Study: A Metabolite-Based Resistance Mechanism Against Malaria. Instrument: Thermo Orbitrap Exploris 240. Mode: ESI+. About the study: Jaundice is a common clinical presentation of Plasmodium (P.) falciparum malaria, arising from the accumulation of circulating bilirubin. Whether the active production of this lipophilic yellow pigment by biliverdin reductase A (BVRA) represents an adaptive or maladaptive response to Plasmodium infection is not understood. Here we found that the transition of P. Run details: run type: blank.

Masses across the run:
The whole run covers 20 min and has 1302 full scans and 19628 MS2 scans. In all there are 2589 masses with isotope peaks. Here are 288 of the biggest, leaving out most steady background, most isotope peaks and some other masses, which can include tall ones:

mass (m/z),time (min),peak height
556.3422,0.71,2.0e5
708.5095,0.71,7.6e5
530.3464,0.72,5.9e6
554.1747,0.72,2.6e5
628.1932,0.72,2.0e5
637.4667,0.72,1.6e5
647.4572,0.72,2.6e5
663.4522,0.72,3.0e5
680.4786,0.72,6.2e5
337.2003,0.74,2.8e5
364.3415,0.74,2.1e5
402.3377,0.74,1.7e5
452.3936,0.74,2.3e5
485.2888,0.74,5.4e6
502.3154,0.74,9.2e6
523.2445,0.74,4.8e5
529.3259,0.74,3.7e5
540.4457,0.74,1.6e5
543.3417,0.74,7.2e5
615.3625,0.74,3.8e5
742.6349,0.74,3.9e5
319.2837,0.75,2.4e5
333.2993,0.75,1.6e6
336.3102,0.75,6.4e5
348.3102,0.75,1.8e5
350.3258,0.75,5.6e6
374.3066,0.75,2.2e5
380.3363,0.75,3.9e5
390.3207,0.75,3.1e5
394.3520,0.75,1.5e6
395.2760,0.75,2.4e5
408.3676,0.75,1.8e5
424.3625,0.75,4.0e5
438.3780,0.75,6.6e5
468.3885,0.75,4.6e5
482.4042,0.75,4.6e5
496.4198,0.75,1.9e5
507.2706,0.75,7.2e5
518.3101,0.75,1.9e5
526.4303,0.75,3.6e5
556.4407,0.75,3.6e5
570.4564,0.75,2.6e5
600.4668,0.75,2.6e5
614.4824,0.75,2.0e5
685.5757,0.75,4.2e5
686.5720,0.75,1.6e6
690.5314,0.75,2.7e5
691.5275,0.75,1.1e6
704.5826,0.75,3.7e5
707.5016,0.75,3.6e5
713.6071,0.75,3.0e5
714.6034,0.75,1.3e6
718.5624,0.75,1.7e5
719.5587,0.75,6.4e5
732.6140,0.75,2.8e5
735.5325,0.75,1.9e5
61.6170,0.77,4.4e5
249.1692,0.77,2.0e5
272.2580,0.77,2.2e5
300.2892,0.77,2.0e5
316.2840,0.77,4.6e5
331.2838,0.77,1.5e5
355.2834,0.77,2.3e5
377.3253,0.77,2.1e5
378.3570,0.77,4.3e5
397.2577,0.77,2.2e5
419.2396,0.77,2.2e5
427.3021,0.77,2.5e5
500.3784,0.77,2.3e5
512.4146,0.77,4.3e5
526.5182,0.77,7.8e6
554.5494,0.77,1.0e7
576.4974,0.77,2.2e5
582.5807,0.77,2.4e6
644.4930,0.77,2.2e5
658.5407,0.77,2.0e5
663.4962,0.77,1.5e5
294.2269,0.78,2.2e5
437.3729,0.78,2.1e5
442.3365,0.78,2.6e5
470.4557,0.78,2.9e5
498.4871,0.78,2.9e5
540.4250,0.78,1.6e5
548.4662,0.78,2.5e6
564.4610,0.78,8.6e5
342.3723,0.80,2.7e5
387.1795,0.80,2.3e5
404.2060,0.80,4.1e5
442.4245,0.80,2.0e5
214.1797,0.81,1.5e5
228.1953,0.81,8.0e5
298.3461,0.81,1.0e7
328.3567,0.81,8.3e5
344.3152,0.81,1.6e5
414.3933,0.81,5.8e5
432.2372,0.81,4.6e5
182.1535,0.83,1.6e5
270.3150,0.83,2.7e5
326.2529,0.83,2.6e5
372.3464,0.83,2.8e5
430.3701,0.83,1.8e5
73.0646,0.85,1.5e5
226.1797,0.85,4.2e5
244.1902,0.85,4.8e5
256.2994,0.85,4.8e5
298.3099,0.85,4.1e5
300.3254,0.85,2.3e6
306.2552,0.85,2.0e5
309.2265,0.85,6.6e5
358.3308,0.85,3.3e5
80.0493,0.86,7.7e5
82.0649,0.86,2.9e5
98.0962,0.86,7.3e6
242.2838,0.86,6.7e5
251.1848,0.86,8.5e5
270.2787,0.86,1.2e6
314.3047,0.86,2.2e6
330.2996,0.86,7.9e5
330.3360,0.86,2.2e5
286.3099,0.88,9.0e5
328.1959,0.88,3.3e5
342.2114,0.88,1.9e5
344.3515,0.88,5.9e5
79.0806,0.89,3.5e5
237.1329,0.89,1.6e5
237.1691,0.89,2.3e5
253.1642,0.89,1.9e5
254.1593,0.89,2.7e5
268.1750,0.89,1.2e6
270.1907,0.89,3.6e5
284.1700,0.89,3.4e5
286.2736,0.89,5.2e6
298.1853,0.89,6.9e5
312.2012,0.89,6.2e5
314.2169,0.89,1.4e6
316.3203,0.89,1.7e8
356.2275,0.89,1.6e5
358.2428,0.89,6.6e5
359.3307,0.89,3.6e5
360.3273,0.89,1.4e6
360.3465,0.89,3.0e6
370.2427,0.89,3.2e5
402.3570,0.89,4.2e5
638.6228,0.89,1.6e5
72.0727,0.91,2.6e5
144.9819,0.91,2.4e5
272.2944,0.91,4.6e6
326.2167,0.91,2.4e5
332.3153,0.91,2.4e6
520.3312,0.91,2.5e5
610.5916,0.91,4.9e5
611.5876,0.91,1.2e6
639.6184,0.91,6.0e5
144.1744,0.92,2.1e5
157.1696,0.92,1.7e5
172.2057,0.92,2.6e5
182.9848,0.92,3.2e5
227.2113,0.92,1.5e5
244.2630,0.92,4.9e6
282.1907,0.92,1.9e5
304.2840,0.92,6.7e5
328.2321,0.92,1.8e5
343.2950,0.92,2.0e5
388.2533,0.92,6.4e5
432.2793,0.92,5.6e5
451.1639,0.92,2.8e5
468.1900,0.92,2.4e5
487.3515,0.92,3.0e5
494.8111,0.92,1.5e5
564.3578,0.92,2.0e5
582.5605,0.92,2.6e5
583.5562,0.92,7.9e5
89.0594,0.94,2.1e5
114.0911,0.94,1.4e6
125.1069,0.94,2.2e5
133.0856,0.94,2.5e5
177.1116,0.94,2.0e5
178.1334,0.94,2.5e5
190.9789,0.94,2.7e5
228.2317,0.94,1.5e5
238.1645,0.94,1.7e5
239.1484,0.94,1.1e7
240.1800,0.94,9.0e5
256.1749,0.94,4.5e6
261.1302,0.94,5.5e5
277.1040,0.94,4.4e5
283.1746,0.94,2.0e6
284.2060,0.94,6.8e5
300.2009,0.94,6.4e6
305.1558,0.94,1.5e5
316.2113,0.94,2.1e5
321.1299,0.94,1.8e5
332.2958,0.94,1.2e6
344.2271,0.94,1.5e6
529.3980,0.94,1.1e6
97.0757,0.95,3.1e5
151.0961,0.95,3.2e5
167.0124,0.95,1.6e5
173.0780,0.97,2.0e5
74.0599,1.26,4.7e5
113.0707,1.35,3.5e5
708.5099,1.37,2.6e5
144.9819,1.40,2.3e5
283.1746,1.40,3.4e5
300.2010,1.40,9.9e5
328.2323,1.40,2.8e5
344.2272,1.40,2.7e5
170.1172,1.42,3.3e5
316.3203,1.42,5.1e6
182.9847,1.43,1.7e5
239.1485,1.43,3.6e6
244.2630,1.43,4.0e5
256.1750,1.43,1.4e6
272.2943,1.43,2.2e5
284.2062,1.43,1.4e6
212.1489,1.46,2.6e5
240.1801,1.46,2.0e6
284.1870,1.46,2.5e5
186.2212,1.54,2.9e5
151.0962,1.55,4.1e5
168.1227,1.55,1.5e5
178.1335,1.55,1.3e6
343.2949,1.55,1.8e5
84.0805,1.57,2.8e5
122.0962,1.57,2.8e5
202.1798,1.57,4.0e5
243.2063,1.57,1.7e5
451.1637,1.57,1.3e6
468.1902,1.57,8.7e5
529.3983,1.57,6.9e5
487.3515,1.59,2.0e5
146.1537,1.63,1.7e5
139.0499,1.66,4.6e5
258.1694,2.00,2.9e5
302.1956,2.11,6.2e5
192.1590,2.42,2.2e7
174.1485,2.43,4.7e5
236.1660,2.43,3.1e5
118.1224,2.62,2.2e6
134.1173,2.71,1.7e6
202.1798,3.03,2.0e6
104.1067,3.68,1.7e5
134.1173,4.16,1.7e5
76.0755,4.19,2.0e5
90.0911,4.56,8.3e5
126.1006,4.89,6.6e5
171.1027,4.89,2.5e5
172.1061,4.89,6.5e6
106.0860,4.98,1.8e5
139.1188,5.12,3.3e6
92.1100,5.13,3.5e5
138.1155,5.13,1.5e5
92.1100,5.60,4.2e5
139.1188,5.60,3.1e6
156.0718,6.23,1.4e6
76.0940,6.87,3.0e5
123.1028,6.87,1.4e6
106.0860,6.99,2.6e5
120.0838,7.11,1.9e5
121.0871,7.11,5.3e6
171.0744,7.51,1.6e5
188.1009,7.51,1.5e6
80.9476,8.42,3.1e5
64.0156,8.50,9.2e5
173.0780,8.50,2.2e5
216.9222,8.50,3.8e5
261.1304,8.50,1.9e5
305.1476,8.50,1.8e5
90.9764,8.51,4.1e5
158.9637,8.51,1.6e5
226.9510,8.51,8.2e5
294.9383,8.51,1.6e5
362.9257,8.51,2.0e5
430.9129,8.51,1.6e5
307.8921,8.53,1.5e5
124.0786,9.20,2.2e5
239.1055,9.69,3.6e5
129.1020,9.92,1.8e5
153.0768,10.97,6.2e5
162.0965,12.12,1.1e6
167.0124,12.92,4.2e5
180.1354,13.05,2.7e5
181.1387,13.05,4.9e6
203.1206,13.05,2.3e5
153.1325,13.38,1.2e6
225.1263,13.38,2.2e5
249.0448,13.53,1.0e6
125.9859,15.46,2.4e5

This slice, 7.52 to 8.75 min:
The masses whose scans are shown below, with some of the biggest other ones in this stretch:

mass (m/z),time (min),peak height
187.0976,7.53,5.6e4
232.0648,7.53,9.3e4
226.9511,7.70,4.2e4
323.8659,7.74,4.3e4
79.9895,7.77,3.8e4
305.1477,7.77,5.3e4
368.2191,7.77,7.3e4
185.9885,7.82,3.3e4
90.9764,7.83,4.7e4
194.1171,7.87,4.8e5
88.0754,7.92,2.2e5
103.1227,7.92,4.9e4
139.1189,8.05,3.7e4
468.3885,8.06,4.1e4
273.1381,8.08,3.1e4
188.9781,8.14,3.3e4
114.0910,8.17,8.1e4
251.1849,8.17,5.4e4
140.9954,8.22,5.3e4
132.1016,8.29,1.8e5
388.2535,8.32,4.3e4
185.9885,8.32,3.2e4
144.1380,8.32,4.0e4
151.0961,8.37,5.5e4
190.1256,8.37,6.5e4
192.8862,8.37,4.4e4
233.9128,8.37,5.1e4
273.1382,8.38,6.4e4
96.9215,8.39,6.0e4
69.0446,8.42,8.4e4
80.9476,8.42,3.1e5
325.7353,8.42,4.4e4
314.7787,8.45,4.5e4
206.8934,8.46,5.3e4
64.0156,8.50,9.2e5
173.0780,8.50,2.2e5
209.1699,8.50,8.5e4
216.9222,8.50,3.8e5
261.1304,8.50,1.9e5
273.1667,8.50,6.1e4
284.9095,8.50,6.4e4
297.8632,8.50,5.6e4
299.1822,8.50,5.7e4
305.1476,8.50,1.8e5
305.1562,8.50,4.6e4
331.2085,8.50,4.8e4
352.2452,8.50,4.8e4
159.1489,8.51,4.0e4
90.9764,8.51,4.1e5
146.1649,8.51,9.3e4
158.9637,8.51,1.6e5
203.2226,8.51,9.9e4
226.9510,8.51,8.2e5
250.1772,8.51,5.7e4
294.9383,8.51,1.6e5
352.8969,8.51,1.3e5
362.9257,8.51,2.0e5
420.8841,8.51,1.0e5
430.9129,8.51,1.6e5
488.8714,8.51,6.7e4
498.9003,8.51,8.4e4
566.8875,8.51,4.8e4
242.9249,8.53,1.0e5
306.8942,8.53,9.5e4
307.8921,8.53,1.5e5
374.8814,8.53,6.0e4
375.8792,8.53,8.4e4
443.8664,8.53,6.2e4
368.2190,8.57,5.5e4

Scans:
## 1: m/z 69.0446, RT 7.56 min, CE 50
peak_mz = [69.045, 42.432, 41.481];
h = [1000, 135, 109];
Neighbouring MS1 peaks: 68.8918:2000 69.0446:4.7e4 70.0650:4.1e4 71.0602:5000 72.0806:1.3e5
Ion formula C3H5N2+; adduct and structure open. Possibly formed in the source.

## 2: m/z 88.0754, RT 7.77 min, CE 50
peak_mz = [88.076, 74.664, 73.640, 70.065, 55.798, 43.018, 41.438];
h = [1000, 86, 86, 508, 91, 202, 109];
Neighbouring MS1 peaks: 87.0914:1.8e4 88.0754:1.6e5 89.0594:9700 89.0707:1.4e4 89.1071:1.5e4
Likely formula C4H9NO ([M+H]+, ion C4H10NO+).
Possible structures for C4H9NO [M+H]+ (probability):
  Dimethylacetamide, CC(=O)N(C)C (0.12)
  3-aminobutan-2-one, CC(=O)C(C)N (0.07)
  pyrrolidin-3-ol, OC1CCNC1 (0.04)
  2-(1-Aziridinyl)ethanol, OCCN1CC1 (0.03)
  other (0.74)
Peaks:
  43.018 C2H3O+
  70.065 C4H8N+
  88.076 precursor

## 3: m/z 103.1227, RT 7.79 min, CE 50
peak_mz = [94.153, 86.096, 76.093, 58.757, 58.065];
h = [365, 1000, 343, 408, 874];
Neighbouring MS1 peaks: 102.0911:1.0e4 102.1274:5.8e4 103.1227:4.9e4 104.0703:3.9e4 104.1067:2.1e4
Likely formula C5H14N2 ([M+H]+, ion C5H15N2+). Class: Organonitrogen compounds.
Possible structures for C5H14N2 [M+H]+ (probability):
  Dimethylaminopropylamine, CN(C)CCCN (0.25)
  N-Isopropylethylenediamine, CC(C)NCCN (0.06)
  2-N'-ethylpropane-2,2-diamine, CCNC(C)(C)N (0.05)
  2-methylbutane-1,1-diamine, CCC(C)C(N)N (0.04)
  other (0.60)
Peaks:
  58.065 C3H8N+
  86.096 C5H12N+

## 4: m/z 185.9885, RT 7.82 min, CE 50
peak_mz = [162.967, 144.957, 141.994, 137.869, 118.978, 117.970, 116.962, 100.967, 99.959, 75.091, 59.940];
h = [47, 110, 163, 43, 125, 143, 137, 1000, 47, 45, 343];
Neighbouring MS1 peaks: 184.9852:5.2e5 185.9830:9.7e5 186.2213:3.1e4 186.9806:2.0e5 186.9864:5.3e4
Reads as inorganic or metal-containing ion. The spectrum may be mixed.

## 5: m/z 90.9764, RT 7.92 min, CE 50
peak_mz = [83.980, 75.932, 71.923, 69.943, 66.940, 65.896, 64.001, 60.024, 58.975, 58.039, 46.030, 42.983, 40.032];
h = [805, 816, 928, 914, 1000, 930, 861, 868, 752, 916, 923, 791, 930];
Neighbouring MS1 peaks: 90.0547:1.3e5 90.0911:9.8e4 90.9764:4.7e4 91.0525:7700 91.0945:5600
Reads as salt cluster ion.

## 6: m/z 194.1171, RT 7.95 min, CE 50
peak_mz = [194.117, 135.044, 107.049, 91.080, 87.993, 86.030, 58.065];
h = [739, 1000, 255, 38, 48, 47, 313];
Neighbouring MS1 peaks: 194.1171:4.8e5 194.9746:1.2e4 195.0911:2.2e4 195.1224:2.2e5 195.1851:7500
Neutral losses: C3H9N to 135.044. No formula scored well. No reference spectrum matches.

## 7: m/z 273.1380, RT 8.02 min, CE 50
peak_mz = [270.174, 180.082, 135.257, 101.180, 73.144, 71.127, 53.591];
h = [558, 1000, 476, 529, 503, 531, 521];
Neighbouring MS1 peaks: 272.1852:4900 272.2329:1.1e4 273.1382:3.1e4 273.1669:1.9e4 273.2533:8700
Ion formula probably C19H17N2+. This scan alone may not settle the call. Some main peaks are unassigned, so the spectrum may be mixed. The spectrum may be mixed.

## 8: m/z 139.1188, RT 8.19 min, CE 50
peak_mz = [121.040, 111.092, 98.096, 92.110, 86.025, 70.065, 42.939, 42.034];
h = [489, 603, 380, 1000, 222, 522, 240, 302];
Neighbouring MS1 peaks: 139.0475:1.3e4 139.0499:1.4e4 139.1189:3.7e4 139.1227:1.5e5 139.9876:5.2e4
Possibly a dimer of the ion at 70.065. No formula scored well. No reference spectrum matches. The spectrum may be mixed.

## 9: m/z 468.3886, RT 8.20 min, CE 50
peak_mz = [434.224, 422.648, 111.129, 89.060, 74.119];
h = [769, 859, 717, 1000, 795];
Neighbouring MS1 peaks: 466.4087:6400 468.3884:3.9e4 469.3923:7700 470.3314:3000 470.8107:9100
Ion formula probably C24H54NO7+. Some main peaks are unassigned, so the spectrum may be mixed.

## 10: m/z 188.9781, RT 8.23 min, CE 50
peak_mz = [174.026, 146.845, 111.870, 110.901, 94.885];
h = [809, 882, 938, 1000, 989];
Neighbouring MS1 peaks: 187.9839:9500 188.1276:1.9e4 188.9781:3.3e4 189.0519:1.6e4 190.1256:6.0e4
Reads as inorganic or metal-containing ion.

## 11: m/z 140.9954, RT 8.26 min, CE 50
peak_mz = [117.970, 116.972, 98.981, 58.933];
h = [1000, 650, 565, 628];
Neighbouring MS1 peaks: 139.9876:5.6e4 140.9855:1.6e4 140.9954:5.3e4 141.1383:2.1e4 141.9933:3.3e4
Reads as inorganic or metal-containing ion. The spectrum may be mixed.

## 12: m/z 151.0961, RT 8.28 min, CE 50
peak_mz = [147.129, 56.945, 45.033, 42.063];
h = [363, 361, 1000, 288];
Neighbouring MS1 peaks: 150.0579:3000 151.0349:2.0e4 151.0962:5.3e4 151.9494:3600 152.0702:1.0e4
Likely formula C6H14O4 ([M+H]+, ion C6H15O4+). Some main peaks are unassigned, so the spectrum may be mixed.

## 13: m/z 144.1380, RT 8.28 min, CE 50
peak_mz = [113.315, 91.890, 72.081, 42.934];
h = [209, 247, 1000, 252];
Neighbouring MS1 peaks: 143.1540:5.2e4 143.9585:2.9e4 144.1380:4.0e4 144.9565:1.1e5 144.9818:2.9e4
Ion formula C8H18NO+; adduct and structure open. The spectrum may be mixed.
Peaks:
  72.081 C4H10N+

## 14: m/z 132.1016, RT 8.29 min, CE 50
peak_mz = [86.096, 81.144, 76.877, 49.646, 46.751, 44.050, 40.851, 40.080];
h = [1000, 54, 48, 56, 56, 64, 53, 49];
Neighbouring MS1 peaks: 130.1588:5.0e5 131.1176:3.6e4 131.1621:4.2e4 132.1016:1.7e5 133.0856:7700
Likely formula C6H13NO2 ([M+H]+, ion C6H14NO2+).
Possible structures for C6H13NO2 [M+H]+ (probability):
  Isoleucine, CCC(C)C(N)C(=O)O (0.26)
  Leucine, CC(C)CC(N)C(=O)O (0.04)
  other (0.70)
Peaks:
  44.050 C2H6N+
  86.096 C5H12N+

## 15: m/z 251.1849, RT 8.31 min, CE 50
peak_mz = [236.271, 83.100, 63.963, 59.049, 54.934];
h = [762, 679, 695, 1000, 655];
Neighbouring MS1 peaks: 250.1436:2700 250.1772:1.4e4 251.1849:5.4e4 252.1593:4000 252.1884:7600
Ion formula probably C12H27O5+. This scan alone may not settle the call. Some main peaks are unassigned, so the spectrum may be mixed.

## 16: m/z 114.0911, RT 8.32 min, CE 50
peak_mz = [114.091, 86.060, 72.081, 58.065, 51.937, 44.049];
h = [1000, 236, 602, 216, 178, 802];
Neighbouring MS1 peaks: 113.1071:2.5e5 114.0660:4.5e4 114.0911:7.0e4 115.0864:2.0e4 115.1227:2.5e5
Likely formula C6H11NO ([M+H]+, ion C6H12NO+).
Peaks:
  44.049 C2H6N+
  58.065 C3H8N+
  72.081 C4H10N+
  86.060 C4H8NO+
  114.091 precursor

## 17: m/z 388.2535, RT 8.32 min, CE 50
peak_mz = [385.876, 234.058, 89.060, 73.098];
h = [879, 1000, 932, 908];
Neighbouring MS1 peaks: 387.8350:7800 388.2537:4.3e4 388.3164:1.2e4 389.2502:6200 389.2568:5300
Ion formula probably C16H38NO9+. Some main peaks are unassigned, so the spectrum may be mixed.

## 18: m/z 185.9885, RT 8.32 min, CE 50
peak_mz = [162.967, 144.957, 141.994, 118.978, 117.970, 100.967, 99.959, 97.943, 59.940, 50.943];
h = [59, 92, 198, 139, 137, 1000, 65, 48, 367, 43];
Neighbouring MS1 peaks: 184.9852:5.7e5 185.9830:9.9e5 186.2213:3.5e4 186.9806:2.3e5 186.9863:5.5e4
Reads as inorganic or metal-containing ion. The spectrum may be mixed.

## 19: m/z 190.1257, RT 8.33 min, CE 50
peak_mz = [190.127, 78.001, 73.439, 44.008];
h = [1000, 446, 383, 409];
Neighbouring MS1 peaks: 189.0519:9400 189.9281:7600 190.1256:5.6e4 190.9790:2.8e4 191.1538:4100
Ion formula C9H20NOS+; adduct and structure open. This scan alone may not settle the call.

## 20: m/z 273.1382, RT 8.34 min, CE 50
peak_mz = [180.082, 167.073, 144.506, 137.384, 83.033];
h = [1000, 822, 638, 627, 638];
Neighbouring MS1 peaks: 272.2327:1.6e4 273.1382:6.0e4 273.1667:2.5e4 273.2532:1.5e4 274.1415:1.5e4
Ion formula C19H17N2+; adduct and structure open. This scan alone may not settle the call. Some main peaks are unassigned, so the spectrum may be mixed.

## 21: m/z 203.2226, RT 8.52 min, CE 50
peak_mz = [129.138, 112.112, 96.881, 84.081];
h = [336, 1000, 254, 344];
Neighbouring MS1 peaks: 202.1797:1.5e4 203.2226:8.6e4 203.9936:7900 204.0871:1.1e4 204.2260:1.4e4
Likely formula C10H26N4 ([M+H]+, ion C10H27N4+). Some main peaks are unassigned, so the spectrum may be mixed.

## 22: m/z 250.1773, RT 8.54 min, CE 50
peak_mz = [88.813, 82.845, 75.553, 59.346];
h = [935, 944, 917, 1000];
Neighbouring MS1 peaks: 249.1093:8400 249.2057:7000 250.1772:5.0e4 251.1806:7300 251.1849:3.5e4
Ion formula probably C13H25NNaO2+. This ion alone may not settle the call. Some main peaks are unassigned, so the spectrum may be mixed.

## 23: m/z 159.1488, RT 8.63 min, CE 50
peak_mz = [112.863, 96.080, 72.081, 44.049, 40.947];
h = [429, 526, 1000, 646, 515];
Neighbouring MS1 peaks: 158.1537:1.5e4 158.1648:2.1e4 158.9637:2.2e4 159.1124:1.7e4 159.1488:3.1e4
Ion formula C8H19N2O+; adduct and structure open.
Peaks:
  44.049 C2H6N+
  72.081 C4H10N+
  96.080 C6H10N+

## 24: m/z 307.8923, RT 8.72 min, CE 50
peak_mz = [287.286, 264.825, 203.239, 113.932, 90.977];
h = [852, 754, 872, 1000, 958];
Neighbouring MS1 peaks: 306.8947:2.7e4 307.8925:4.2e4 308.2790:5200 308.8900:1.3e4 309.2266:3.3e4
Reads as inorganic or metal-containing ion.

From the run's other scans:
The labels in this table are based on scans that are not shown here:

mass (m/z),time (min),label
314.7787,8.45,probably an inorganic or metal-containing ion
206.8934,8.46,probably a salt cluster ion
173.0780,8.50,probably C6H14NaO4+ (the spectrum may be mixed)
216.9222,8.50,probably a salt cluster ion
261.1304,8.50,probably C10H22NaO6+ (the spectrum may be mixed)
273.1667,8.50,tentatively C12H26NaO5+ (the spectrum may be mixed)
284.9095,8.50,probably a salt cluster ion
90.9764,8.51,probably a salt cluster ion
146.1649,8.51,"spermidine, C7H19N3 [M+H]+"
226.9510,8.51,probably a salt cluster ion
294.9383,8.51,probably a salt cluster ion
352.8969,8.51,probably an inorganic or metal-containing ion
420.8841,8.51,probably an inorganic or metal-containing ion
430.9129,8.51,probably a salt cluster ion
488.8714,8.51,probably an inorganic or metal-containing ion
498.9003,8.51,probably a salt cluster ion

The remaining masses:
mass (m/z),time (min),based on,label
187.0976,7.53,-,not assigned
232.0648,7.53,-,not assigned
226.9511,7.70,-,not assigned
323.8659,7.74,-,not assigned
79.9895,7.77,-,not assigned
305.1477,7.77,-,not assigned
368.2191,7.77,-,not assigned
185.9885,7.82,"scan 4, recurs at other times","probably an inorganic or metal-containing ion (perhaps background, or a peak's tail)"
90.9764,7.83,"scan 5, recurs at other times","probably a salt cluster ion (perhaps background, or a peak's tail)"
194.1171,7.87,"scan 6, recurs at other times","not assigned (perhaps background, or a peak's tail)"
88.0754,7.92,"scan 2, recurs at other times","probably C4H9NO [M+H]+ (perhaps background, or a peak's tail)"
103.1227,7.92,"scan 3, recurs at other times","probably C5H14N2 [M+H]+ (perhaps background, or a peak's tail)"
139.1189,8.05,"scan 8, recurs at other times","not assigned (perhaps background, or a peak's tail)"
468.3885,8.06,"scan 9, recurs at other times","tentatively C24H54NO7+ (the spectrum may be mixed) (perhaps background, or a peak's tail)"
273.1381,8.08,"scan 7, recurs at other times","tentatively C19H17N2+ (the spectrum may be mixed) (perhaps background, or a peak's tail)"
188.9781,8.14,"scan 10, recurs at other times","probably an inorganic or metal-containing ion (perhaps background, or a peak's tail)"
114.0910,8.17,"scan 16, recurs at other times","probably C6H11NO [M+H]+ (perhaps background, or a peak's tail)"
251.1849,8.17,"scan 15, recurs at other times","tentatively C12H27O5+ (the spectrum may be mixed) (perhaps background, or a peak's tail)"
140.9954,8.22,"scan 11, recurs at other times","probably an inorganic or metal-containing ion (perhaps background, or a peak's tail)"
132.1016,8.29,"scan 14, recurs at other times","probably C6H13NO2 [M+H]+ (perhaps background, or a peak's tail)"
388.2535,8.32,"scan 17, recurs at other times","tentatively C16H38NO9+ (the spectrum may be mixed) (perhaps background, or a peak's tail)"
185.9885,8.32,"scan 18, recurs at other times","probably an inorganic or metal-containing ion (perhaps background, or a peak's tail)"
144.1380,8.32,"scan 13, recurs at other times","C8H18NO+ (the spectrum may be mixed) (perhaps background, or a peak's tail)"
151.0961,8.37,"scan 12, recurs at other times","probably C6H14O4 [M+H]+ (the spectrum may be mixed) (perhaps background, or a peak's tail)"
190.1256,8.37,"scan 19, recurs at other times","probably C9H20NOS+ (perhaps background, or a peak's tail)"
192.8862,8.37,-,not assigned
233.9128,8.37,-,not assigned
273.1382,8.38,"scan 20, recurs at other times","probably C19H17N2+ (the spectrum may be mixed) (perhaps background, or a peak's tail)"
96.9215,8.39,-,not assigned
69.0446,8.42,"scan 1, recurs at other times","probably C3H5N2+ (perhaps background, or a peak's tail)"
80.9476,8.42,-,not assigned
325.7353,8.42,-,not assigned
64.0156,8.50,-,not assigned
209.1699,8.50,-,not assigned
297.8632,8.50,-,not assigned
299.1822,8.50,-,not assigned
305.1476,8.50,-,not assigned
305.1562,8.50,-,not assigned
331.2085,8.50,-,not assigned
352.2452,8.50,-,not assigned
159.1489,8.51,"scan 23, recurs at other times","C8H19N2O+ (perhaps background, or a peak's tail)"
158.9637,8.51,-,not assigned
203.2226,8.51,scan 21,probably C10H26N4 [M+H]+ (the spectrum may be mixed)
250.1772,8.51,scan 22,tentatively C13H25NNaO2+ (the spectrum may be mixed)
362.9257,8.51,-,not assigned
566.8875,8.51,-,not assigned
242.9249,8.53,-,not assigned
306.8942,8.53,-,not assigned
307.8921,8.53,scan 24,probably an inorganic or metal-containing ion
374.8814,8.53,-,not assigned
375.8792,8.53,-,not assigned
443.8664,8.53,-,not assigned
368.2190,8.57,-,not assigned